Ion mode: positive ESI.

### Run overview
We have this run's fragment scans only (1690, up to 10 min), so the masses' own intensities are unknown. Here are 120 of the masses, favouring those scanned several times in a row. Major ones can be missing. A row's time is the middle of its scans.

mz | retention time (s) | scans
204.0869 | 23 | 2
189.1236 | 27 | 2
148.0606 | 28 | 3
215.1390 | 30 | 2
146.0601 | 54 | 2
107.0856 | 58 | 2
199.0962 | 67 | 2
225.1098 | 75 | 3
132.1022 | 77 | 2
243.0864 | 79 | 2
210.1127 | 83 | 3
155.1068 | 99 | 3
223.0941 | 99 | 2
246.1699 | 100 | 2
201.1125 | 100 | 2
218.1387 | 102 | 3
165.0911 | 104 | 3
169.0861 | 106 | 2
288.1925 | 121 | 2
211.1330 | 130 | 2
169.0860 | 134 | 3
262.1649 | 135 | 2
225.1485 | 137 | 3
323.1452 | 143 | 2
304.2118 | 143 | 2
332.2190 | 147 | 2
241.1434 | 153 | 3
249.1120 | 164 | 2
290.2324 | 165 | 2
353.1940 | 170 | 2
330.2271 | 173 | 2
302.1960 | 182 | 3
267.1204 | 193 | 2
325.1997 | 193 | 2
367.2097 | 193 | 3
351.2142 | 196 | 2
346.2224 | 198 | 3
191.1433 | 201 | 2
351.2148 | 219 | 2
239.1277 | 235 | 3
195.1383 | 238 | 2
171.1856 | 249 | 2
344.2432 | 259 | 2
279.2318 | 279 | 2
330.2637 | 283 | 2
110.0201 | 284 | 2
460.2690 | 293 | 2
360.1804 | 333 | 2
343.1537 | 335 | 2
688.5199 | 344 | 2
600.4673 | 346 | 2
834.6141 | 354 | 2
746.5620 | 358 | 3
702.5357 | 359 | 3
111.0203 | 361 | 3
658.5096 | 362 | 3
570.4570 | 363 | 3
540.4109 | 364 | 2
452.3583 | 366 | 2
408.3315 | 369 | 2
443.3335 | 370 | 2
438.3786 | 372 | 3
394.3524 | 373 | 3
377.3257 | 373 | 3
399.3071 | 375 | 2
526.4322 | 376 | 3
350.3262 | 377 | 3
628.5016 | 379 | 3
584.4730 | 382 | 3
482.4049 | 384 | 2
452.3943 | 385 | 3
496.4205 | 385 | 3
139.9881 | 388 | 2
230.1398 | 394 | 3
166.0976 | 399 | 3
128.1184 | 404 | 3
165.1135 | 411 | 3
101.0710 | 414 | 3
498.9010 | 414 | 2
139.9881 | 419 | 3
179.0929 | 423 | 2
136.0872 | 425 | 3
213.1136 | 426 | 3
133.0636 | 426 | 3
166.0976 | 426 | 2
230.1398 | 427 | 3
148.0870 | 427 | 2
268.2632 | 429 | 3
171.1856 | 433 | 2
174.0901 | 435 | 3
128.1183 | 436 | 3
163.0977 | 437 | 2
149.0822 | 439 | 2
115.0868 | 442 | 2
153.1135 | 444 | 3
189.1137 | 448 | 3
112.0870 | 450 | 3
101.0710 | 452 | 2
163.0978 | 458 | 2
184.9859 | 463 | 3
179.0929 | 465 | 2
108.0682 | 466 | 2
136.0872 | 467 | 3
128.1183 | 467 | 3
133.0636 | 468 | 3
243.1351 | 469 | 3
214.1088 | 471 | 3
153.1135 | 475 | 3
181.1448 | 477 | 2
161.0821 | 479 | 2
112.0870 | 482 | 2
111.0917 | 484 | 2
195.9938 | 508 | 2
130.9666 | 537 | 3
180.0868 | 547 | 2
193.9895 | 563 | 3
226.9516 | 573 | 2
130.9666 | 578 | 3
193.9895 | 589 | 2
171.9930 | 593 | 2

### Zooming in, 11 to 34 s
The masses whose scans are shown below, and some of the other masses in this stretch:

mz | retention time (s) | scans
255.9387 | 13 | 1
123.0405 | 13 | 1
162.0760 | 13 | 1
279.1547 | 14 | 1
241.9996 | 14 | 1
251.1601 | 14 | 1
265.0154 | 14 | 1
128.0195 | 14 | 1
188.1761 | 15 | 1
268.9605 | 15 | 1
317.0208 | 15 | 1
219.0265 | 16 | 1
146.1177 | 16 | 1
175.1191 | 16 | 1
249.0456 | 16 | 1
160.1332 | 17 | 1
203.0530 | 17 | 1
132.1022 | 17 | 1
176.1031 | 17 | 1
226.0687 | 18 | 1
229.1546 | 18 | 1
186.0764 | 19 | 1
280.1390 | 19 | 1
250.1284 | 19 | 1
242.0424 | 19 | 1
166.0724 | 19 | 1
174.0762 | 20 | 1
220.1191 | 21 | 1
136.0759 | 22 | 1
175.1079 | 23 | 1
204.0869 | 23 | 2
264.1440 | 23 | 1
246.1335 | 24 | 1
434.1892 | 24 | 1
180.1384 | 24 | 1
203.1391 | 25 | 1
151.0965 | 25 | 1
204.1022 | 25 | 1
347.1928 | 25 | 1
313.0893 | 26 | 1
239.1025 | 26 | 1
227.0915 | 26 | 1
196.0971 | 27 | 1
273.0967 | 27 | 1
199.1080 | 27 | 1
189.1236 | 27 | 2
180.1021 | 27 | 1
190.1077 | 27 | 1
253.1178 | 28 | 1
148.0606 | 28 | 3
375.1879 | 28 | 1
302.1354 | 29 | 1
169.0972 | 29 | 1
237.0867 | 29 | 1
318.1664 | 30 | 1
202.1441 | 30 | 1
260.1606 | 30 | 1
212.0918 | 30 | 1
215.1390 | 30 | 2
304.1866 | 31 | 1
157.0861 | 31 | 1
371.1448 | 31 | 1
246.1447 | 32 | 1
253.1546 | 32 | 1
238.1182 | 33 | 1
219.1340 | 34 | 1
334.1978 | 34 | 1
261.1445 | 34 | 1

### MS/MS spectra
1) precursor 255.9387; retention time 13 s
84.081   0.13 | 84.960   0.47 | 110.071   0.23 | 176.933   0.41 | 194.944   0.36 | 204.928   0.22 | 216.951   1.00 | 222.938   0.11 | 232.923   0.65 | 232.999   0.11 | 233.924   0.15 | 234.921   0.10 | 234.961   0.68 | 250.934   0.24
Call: Likely inorganic or metal-containing ion. Confidence 0.80.

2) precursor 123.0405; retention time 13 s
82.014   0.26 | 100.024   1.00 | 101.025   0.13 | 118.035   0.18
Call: Reads as magnesium adduct ion (MgC4H7N2O+). Confidence 0.89.

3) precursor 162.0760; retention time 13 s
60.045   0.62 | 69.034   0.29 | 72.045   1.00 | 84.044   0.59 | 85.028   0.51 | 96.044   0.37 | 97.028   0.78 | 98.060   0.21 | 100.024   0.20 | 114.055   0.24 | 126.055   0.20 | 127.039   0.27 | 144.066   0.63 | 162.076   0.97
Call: C6H13NO5, seen as [M+H-H2O]+. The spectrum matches Glucosamine, NC1C(O)OC(CO)C(O)C1O (MSI level 2). The isomer 2-amino-3,4,5,6-tetrahydroxyhexanal (NC(C=O)C(O)C(O)C(O)CO) fits about as well.
Fragment ions: 60.045: C2H6NO+; 69.034: C4H5O+ (loss of C2H7NO3); 72.045: C3H6NO+ (loss of C3H6O3); 84.044: C4H6NO+ (loss of C2H6O3); 85.028: C4H5O2+ (loss of C2H7NO2); 96.044: C5H6NO+; 97.028: C5H5O2+; 98.060: C5H8NO+ (loss of CH2O2 + H2O); 114.055: C5H8NO2+ (loss of CH4O2); 126.055: C6H8NO2+ (loss of 2 H2O); 127.039: C6H7O3+ (loss of H2O + NH3); 144.066: C6H10NO3+ (loss of H2O); 162.076: precursor

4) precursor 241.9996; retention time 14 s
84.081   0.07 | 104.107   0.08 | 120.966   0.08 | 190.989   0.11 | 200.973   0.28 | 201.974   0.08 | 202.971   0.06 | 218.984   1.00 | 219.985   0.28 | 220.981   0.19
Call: Likely inorganic or metal-containing ion. Confidence 0.80.

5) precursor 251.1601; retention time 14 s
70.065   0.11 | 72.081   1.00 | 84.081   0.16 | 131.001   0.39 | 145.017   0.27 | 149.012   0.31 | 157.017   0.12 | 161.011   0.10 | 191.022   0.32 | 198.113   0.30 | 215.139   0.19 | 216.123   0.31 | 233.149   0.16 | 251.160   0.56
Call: C10H23N2O5+; most likely C10H22N2O5 as [M+H]+. No structure assigned. This scan alone may not settle the call. Confidence 0.93.
Fragment ions: 70.065: C4H8N+; 72.081: C4H10N+; 84.081: C5H10N+; 198.113: C10H16NO3+ (loss of 2 H2O + NH3); 215.139: C10H19N2O3+ (loss of 2 H2O); 216.123: C10H18NO4+ (loss of H2O + NH3); 233.149: C10H21N2O4+ (loss of H2O); 251.160: precursor

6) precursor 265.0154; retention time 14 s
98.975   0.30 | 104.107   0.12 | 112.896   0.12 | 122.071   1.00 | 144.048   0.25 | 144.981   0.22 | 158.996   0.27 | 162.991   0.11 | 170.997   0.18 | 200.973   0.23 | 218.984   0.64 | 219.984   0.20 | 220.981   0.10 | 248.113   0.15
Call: Likely metal adduct ion. Confidence 0.56.

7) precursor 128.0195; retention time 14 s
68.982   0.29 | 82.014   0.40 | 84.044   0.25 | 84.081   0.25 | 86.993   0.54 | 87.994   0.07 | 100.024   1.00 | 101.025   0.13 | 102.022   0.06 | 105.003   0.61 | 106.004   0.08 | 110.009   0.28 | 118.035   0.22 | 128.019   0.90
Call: Reads as magnesium adduct ion (MgC3H6NO3+). Confidence 0.73.

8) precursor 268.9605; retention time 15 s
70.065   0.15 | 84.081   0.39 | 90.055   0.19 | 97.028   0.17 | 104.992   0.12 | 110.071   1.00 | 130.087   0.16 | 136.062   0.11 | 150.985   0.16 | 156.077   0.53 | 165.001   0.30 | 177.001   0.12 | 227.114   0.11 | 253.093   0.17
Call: Unassigned.

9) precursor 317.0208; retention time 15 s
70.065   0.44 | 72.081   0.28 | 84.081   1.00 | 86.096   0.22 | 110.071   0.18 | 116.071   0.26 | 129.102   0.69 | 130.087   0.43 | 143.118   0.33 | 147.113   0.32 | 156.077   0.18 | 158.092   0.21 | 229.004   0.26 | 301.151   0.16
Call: By mass alone: 116.071 C5H10NO2+, 110.071 C5H8N3+, 86.096 C5H12N+, 84.081 C5H10N+, 72.081 C4H10N+, 70.065 C4H8N+.

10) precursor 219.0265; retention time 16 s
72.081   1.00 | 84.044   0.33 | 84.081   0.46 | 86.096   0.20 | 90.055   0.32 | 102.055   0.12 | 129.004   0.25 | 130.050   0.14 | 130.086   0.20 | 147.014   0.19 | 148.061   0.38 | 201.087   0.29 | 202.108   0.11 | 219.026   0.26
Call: By mass alone: 130.050 C5H8NO3+, 102.055 C4H8NO2+, 90.055 C3H8NO2+, 84.044 C4H6NO+.

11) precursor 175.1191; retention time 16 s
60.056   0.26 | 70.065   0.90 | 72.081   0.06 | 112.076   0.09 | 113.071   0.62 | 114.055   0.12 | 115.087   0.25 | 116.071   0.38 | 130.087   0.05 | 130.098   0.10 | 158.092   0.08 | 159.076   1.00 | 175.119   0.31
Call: Best structure, with high confidence: Arginine, NC(N)=NCCCC(N)C(=O)O (C6H14N4O2, [M+H]+). Confidence 0.91. Likely class: Carboxylic acids and derivatives.
Candidates for C6H14N4O2 [M+H]+, with the chance of each: Arginine, NC(N)=NCCCC(N)C(=O)O (0.91); none of these (0.09)
Fragment ions: 70.065: C4H8N+; 72.081: C4H10N+; 113.071: C5H9N2O+ (loss of CH6N2O); 114.055: C5H8NO2+ (loss of CH7N3); 115.087: C5H11N2O+ (loss of CH4N2O); 116.071: C5H10NO2+ (*CCCC(N)C(=O)O); 130.098: C5H12N3O+ (loss of CH3NO); 158.092: C6H12N3O2+ (loss of NH3); 175.119: precursor

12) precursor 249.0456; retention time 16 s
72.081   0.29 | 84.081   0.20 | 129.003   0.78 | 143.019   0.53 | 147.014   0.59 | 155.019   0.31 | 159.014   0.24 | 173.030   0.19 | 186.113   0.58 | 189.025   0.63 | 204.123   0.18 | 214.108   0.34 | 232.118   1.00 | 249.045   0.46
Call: Losses from the precursor: C2H4O2 to 189.025.

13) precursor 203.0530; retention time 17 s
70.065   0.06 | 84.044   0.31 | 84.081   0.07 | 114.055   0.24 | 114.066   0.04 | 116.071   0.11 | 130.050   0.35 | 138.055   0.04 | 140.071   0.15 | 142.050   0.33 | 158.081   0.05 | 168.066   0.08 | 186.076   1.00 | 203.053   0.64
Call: Tentative composition C6H12NaO6+. This scan alone may not settle the call. Much of the strong signal is not assigned to this ion.

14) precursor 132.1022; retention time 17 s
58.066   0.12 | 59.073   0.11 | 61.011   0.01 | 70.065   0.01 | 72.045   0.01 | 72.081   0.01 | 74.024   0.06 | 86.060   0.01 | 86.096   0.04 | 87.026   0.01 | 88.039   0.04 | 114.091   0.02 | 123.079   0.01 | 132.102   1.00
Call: C6H14NO2+; most likely C6H13NO2 as [M+H]+. No structure assigned. Confidence 0.81.
Candidates, with the chance of each: Leucine, CC(C)CC(N)C(=O)O as [M+H]+ (0.06); Alanine betaine, CC(C(=O)[O-])[N+](C)(C)C as [M+H]+ (0.04); 2-hydroxy-4,4-dimethylmorpholin-4-ium, C[N+]1(C)CCOC(O)C1 as [M]+ (0.03); none of these (0.87)
Fragment ions: 58.066: C3H8N+ (loss of C3H6O2); 70.065: C4H8N+ (loss of C2H6O2); 72.045: C3H6NO+ (loss of C3H8O); 72.081: C4H10N+ (loss of C2H4O2); 74.024: C2H4NO2+ (loss of C4H10); 86.060: C4H8NO+ (loss of C2H6O); 86.096: C5H12N+ (loss of CH2O2); 88.039: C3H6NO2+ (loss of C3H8); 114.091: C6H12NO+ (loss of H2O); 132.102: precursor

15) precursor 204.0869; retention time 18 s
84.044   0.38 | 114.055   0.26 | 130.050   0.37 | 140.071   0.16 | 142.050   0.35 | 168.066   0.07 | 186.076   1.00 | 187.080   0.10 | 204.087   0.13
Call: C8H14NO5+; most likely C8H13NO5 as [M+H]+. No structure assigned. Confidence 0.85. Likely class: Carboxylic acids and derivatives.
Fragment ions: 84.044: C4H6NO+; 114.055: C5H8NO2+ (loss of C3H6O3); 130.050: C5H8NO3+ (loss of C3H6O2); 140.071: C7H10NO2+ (loss of CH2O2 + H2O); 142.050: C6H8NO3+ (loss of C2H6O2); 168.066: C8H10NO3+ (loss of 2 H2O); 186.076: C8H12NO4+ (loss of H2O); 204.087: precursor

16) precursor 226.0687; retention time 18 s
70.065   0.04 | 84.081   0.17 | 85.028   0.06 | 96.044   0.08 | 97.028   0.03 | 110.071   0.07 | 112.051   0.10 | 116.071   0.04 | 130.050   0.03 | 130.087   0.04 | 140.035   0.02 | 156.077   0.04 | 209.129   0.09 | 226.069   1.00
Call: Tentative composition C8H13NNaO5+. This scan alone may not settle the call. Confidence 0.69.
Fragment ions: 70.065: C4H8N+; 84.081: C5H10N+; 85.028: C4H5O2+; 96.044: C5H6NO+; 97.028: C5H5O2+; 116.071: C5H10NO2+; 130.050: C5H8NO3+ (loss of C3H5NaO2); 130.087: C6H12NO2+ (loss of C2HNaO3); 140.035: C6H6NO3+; 226.069: precursor

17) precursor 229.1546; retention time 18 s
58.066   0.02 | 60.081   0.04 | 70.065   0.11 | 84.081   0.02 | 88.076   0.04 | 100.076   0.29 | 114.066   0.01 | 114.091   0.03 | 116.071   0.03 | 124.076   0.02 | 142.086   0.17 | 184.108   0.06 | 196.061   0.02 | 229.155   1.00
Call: [M]+ of C11H21N2O3; best candidate, uncertain: Tmap, CC(C(=O)N1CCCC1C(=O)[O-])[N+](C)(C)C. Confidence 0.62.
Candidates for C11H20N2O3 [M]+, with the chance of each: Tmap, CC(C(=O)N1CCCC1C(=O)[O-])[N+](C)(C)C (0.62); none of these (0.38)
Fragment ions: 58.066: C3H8N+; 60.081: C3H10N+; 70.065: C4H8N+; 84.081: C5H10N+; 88.076: C4H10NO+; 100.076: C5H10NO+; 114.091: C6H12NO+; 116.071: C5H10NO2+; 124.076: C7H10NO+; 142.086: C7H12NO2+ (loss of C4H9NO); 229.155: precursor

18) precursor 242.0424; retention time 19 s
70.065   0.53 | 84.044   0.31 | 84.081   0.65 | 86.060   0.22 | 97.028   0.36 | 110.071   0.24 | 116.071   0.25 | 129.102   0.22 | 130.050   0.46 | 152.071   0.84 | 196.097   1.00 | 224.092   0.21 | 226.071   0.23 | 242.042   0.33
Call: Appears at about the same time as scan 15, and the two masses fit one molecule, C8H13NO5, as [M+H]+ there and [M+K]+ here. The ion is then C8H13KNO5+.
Fragment ions: 70.065: C4H8N+; 84.044: C4H6NO+; 84.081: C5H10N+; 86.060: C4H8NO+; 97.028: C5H5O2+; 116.071: C5H10NO2+; 130.050: C5H8NO3+; 152.071: C8H10NO2+; 242.042: precursor

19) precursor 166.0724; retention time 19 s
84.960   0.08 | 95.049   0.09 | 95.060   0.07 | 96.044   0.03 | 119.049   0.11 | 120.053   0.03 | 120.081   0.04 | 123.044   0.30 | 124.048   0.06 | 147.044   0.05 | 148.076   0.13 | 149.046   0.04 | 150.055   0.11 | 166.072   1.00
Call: Tentative composition C6H8N5O+.

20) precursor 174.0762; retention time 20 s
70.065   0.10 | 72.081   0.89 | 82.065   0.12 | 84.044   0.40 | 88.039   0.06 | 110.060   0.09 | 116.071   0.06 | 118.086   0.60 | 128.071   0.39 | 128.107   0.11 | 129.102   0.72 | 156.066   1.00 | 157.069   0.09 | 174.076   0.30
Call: C7H12NO4+; most likely C7H11NO4 as [M+H]+. No structure assigned. Confidence 0.82.
Fragment ions: 70.065: C4H8N+; 72.081: C4H10N+; 82.065: C5H8N+ (loss of C2H4O4); 84.044: C4H6NO+ (loss of C3H6O3); 88.039: C3H6NO2+ (loss of C4H6O2); 110.060: C6H8NO+ (loss of CH2O2 + H2O); 116.071: C5H10NO2+ (loss of C2H2O2); 118.086: C5H12NO2+ (loss of C2O2); 128.071: C6H10NO2+ (loss of CH2O2); 156.066: C7H10NO3+ (loss of H2O); 174.076: precursor

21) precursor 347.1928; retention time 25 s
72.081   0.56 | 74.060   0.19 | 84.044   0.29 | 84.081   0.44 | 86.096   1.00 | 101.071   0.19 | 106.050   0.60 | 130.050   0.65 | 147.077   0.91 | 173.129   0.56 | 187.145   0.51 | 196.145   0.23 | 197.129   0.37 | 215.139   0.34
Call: C14H27N4O6+; most likely C14H26N4O6 as [M+H]+. No structure assigned. Confidence 0.97.
Fragment ions: 72.081: C4H10N+; 74.060: C3H8NO+; 84.044: C4H6NO+; 84.081: C5H10N+; 86.096: C5H12N+; 101.071: C4H9N2O+; 106.050: C3H8NO3+; 130.050: C5H8NO3+; 147.077: C5H11N2O3+; 173.129: C8H17N2O2+; 187.145: C9H19N2O2+; 196.145: C10H18N3O+; 197.129: C10H17N2O2+; 215.139: C10H19N2O3+

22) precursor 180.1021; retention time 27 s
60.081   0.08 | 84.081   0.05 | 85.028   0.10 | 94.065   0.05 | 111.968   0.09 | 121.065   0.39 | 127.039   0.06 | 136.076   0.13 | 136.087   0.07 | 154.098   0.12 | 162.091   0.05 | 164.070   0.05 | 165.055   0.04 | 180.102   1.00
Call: Composition C10H14NO2+; not identified further. Confidence 0.98.
Fragment ions: 60.081: C3H10N+; 84.081: C5H10N+ (loss of C5H4O2); 85.028: C4H5O2+ (loss of C6H9N); 94.065: C6H8N+ (loss of C4H6O2); 121.065: C8H9O+ (loss of C2H5NO); 136.076: C8H10NO+ (loss of C2H4O); 162.091: C10H12NO+ (loss of H2O); 164.070: C9H10NO2+ (loss of CH4); 180.102: precursor

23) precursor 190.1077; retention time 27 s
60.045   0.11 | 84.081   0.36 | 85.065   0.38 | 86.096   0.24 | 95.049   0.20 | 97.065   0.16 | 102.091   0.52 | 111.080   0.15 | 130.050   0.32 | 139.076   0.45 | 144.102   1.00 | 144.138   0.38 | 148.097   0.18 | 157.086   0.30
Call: Composition C8H16NO4+; not identified further. Confidence 1.00.
Fragment ions: 60.045: C2H6NO+; 84.081: C5H10N+; 85.065: C5H9O+; 86.096: C5H12N+; 95.049: C6H7O+; 97.065: C6H9O+ (loss of C2H7NO3); 102.091: C5H12NO+ (loss of C3H4O3); 111.080: C7H11O+ (loss of CH5NO3); 130.050: C5H8NO3+ (loss of C3H8O); 144.102: C7H14NO2+ (loss of CH2O2); 148.097: C6H14NO3+ (loss of C2H2O)

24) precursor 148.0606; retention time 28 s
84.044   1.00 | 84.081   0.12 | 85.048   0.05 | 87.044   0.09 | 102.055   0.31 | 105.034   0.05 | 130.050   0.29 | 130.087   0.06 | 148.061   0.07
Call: glutamic acid, C5H9NO4, [M+H]+, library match (level 2). SMILES NC(CCC(=O)O)C(=O)O No standard was run, so an isomer is possible.
Fragment ions: 84.044: C4H6NO+ (loss of CH2O2 + H2O); 102.055: C4H8NO2+ (loss of CH2O2); 130.050: C5H8NO3+ (loss of H2O); 148.061: precursor

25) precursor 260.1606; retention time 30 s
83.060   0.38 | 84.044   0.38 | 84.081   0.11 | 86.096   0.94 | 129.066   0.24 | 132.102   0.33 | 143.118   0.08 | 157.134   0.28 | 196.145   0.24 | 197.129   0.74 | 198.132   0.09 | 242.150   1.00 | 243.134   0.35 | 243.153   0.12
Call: C11H22N3O4+; most likely C11H21N3O4 as [M+H]+. No structure assigned. Confidence 0.99. Likely class: Carboxylic acids and derivatives.
Candidates for C11H21N3O4 [M+H]+, with the chance of each: Gln-Ile, CCC(C)C(NC(=O)C(N)CCC(N)=O)C(=O)O (0.10); Gln-Leu, CC(C)CC(NC(=O)C(N)CCC(N)=O)C(=O)O (0.06); none of these (0.84)
Fragment ions: 83.060: C4H7N2+; 84.044: C4H6NO+; 84.081: C5H10N+; 86.096: C5H12N+; 129.066: C5H9N2O2+; 132.102: C6H14NO2+; 143.118: C7H15N2O+; 157.134: C8H17N2O+; 196.145: C10H18N3O+ (loss of CH2O2 + H2O); 197.129: C10H17N2O2+ (loss of CH5NO2); 242.150: C11H20N3O3+ (loss of H2O); 243.134: C11H19N2O4+ (loss of NH3)

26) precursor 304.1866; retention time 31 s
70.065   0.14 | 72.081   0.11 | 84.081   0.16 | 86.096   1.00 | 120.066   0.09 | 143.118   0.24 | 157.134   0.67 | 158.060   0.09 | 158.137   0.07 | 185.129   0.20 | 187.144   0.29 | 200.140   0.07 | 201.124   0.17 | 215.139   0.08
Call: C13H26N3O5+; most likely C13H25N3O5 as [M+H]+. No structure assigned. Confidence 0.98.
Candidates for C13H25N3O5 [M+H]+, with the chance of each: Ile-Ala-Thr, CCC(C)C(N)C(=O)NC(C)C(=O)NC(C(=O)O)C(C)O (0.24); Leu-Ala-Thr, CC(C)CC(N)C(=O)NC(C)C(=O)NC(C(=O)O)C(C)O (0.06); none of these (0.70)
Fragment ions: 70.065: C4H8N+; 72.081: C4H10N+; 84.081: C5H10N+; 86.096: C5H12N+; 120.066: C4H10NO3+; 143.118: C7H15N2O+; 157.134: C8H17N2O+; 158.060: C10H8NO+; 185.129: C9H17N2O2+; 187.144: C9H19N2O2+; 200.140: C9H18N3O2+; 201.124: C9H17N2O3+; 215.139: C10H19N2O3+ (loss of C3H7NO2)

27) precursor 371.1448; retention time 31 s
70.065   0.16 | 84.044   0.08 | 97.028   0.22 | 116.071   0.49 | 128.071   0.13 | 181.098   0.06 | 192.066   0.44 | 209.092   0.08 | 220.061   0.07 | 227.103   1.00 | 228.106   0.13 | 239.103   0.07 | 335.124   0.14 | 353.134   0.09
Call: Composition C16H23N2O8+; not identified further. Confidence 1.00.
Fragment ions: 70.065: C4H8N+; 84.044: C4H6NO+; 97.028: C5H5O2+; 116.071: C5H10NO2+; 128.071: C6H10NO2+; 181.098: C9H13N2O2+; 192.066: C10H10NO3+; 209.092: C10H13N2O3+; 220.061: C11H10NO4+; 227.103: C10H15N2O4+; 239.103: C11H15N2O4+; 335.124: C16H19N2O6+ (loss of 2 H2O); 353.134: C16H21N2O7+ (loss of H2O)

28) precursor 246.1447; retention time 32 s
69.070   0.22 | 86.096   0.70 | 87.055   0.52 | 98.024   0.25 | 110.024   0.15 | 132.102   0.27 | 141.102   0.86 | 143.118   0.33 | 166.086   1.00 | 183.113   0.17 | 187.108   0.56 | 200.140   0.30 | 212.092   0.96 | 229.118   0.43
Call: C10H20N3O4+; most likely C10H19N3O4 as [M+H]+. No structure assigned. Confidence 0.97. Likely class: Carboxylic acids and derivatives.
Candidates for C10H19N3O4 [M+H]+, with the chance of each: Asparaginyl-Isoleucine, CCC(C)C(NC(=O)C(N)CC(N)=O)C(=O)O (0.18); Asn-Leu, CC(C)CC(NC(=O)C(N)CC(N)=O)C(=O)O (0.04); none of these (0.78)
Fragment ions: 69.070: C5H9+; 86.096: C5H12N+; 87.055: C3H7N2O+; 98.024: C4H4NO2+; 110.024: C5H4NO2+; 132.102: C6H14NO2+; 141.102: C7H13N2O+; 143.118: C7H15N2O+; 166.086: C9H12NO2+; 183.113: C9H15N2O2+ (loss of CH5NO2); 187.108: C8H15N2O3+ (loss of C2H5NO); 200.140: C9H18N3O2+ (loss of CH2O2); 229.118: C10H17N2O4+ (loss of NH3)

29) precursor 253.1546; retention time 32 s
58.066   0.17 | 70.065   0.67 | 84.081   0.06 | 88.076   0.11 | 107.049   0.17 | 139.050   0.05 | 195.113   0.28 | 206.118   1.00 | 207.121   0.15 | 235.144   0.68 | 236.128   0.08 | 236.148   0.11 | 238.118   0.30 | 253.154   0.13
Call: C13H21N2O3+; most likely C13H20N2O3 as [M+H]+. No structure assigned. Confidence 0.84.
Candidates for C13H20N2O3 [M+H]+, with the chance of each: NCCC(O)CNC(=O)CCc1ccc(O)cc1 (in silico) (0.16); 3-ethyl-6-[(4-hydroxyphenyl)methyl]piperazine-2,5-diol, CCC1NC(O)C(Cc2ccc(O)cc2)NC1O (0.06); none of these (0.78)
Fragment ions: 58.066: C3H8N+; 70.065: C4H8N+; 84.081: C5H10N+; 88.076: C4H10NO+; 107.049: C7H7O+; 139.050: C6H7N2O2+; 195.113: C10H15N2O2+ (loss of C3H6O); 206.118: C12H16NO2+ (loss of CH5NO); 235.144: C13H19N2O2+ (loss of H2O); 236.128: C13H18NO3+ (loss of NH3); 253.154: precursor

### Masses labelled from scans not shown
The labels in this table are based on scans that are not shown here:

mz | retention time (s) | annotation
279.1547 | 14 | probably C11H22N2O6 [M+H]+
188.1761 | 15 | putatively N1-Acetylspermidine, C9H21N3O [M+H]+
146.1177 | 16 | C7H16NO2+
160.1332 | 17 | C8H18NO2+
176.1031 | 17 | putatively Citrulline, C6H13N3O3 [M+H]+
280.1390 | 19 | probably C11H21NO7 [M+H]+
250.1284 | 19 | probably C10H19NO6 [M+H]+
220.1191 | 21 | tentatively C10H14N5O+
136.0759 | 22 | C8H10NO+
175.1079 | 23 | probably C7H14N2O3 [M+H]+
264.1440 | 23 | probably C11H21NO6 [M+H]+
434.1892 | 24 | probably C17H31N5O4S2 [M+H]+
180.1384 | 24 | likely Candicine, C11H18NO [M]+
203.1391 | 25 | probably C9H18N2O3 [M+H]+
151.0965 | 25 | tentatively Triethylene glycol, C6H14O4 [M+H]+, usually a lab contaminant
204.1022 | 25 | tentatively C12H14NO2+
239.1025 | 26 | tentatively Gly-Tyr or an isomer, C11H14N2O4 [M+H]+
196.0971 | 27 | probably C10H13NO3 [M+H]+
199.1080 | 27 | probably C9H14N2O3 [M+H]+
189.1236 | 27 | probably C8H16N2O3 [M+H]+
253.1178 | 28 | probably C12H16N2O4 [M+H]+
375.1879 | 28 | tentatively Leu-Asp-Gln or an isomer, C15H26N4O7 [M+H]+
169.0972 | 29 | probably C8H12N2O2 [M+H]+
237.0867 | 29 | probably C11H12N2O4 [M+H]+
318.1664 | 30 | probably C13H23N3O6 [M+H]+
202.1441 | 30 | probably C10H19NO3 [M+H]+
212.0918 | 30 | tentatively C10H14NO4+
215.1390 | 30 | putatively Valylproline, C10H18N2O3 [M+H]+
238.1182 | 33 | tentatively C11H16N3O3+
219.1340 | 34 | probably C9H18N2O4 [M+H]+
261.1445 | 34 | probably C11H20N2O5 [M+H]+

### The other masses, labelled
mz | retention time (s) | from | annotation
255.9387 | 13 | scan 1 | probably an inorganic or metal-containing ion
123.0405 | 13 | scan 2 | probably a magnesium adduct ion
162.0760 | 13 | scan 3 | putatively Glucosamine or an isomer, C6H13NO5 [M+H-H2O]+
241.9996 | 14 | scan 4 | probably an inorganic or metal-containing ion
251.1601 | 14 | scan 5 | probably C10H22N2O5 [M+H]+
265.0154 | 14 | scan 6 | probably a metal adduct ion
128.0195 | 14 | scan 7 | probably a magnesium adduct ion
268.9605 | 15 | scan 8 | no label
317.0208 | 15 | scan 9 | no label
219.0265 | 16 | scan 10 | no label
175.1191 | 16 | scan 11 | Arginine, C6H14N4O2 [M+H]+
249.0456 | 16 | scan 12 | no label
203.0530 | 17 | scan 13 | tentatively C6H12NaO6+ (the spectrum may be mixed)
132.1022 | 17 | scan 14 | probably C6H13NO2 [M+H]+
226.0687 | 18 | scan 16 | tentatively C8H13NNaO5+
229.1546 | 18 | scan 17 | tentatively Tmap, C11H21N2O3 [M]+
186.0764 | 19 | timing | probably [M+H-H2O]+ of the molecule that gives 204.0869 (C8H13NO5)
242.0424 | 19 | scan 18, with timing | probably [M+K]+ of the molecule that gives 204.0869 (C8H13NO5)
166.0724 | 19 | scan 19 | tentatively C6H8N5O+
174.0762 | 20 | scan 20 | probably C7H11NO4 [M+H]+
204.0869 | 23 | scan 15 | probably C8H13NO5 [M+H]+
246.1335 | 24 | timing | probably [M+H-H2O]+ of the molecule that gives 264.1440 (C11H21NO6)
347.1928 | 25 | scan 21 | probably C14H26N4O6 [M+H]+
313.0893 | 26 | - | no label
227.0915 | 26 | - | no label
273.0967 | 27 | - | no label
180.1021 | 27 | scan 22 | C10H14NO2+
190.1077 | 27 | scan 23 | C8H16NO4+
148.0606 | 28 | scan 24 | putatively glutamic acid, C5H9NO4 [M+H]+
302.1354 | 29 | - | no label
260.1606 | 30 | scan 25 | probably C11H21N3O4 [M+H]+
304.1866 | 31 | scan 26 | probably C13H25N3O5 [M+H]+
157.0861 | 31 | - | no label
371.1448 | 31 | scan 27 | C16H23N2O8+
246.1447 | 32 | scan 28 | probably C10H19N3O4 [M+H]+
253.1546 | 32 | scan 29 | probably C13H20N2O3 [M+H]+
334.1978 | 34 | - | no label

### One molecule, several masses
- At 23 s, 3 masses probably come from one molecule, C8H13NO5: 204.0869 [M+H]+, 242.0424 [M+K]+ and 186.0764 [M+H-H2O]+.
- At 23 s, 2 masses probably come from one molecule, C11H21NO6: 264.1440 [M+H]+ and 246.1335 [M+H-H2O]+.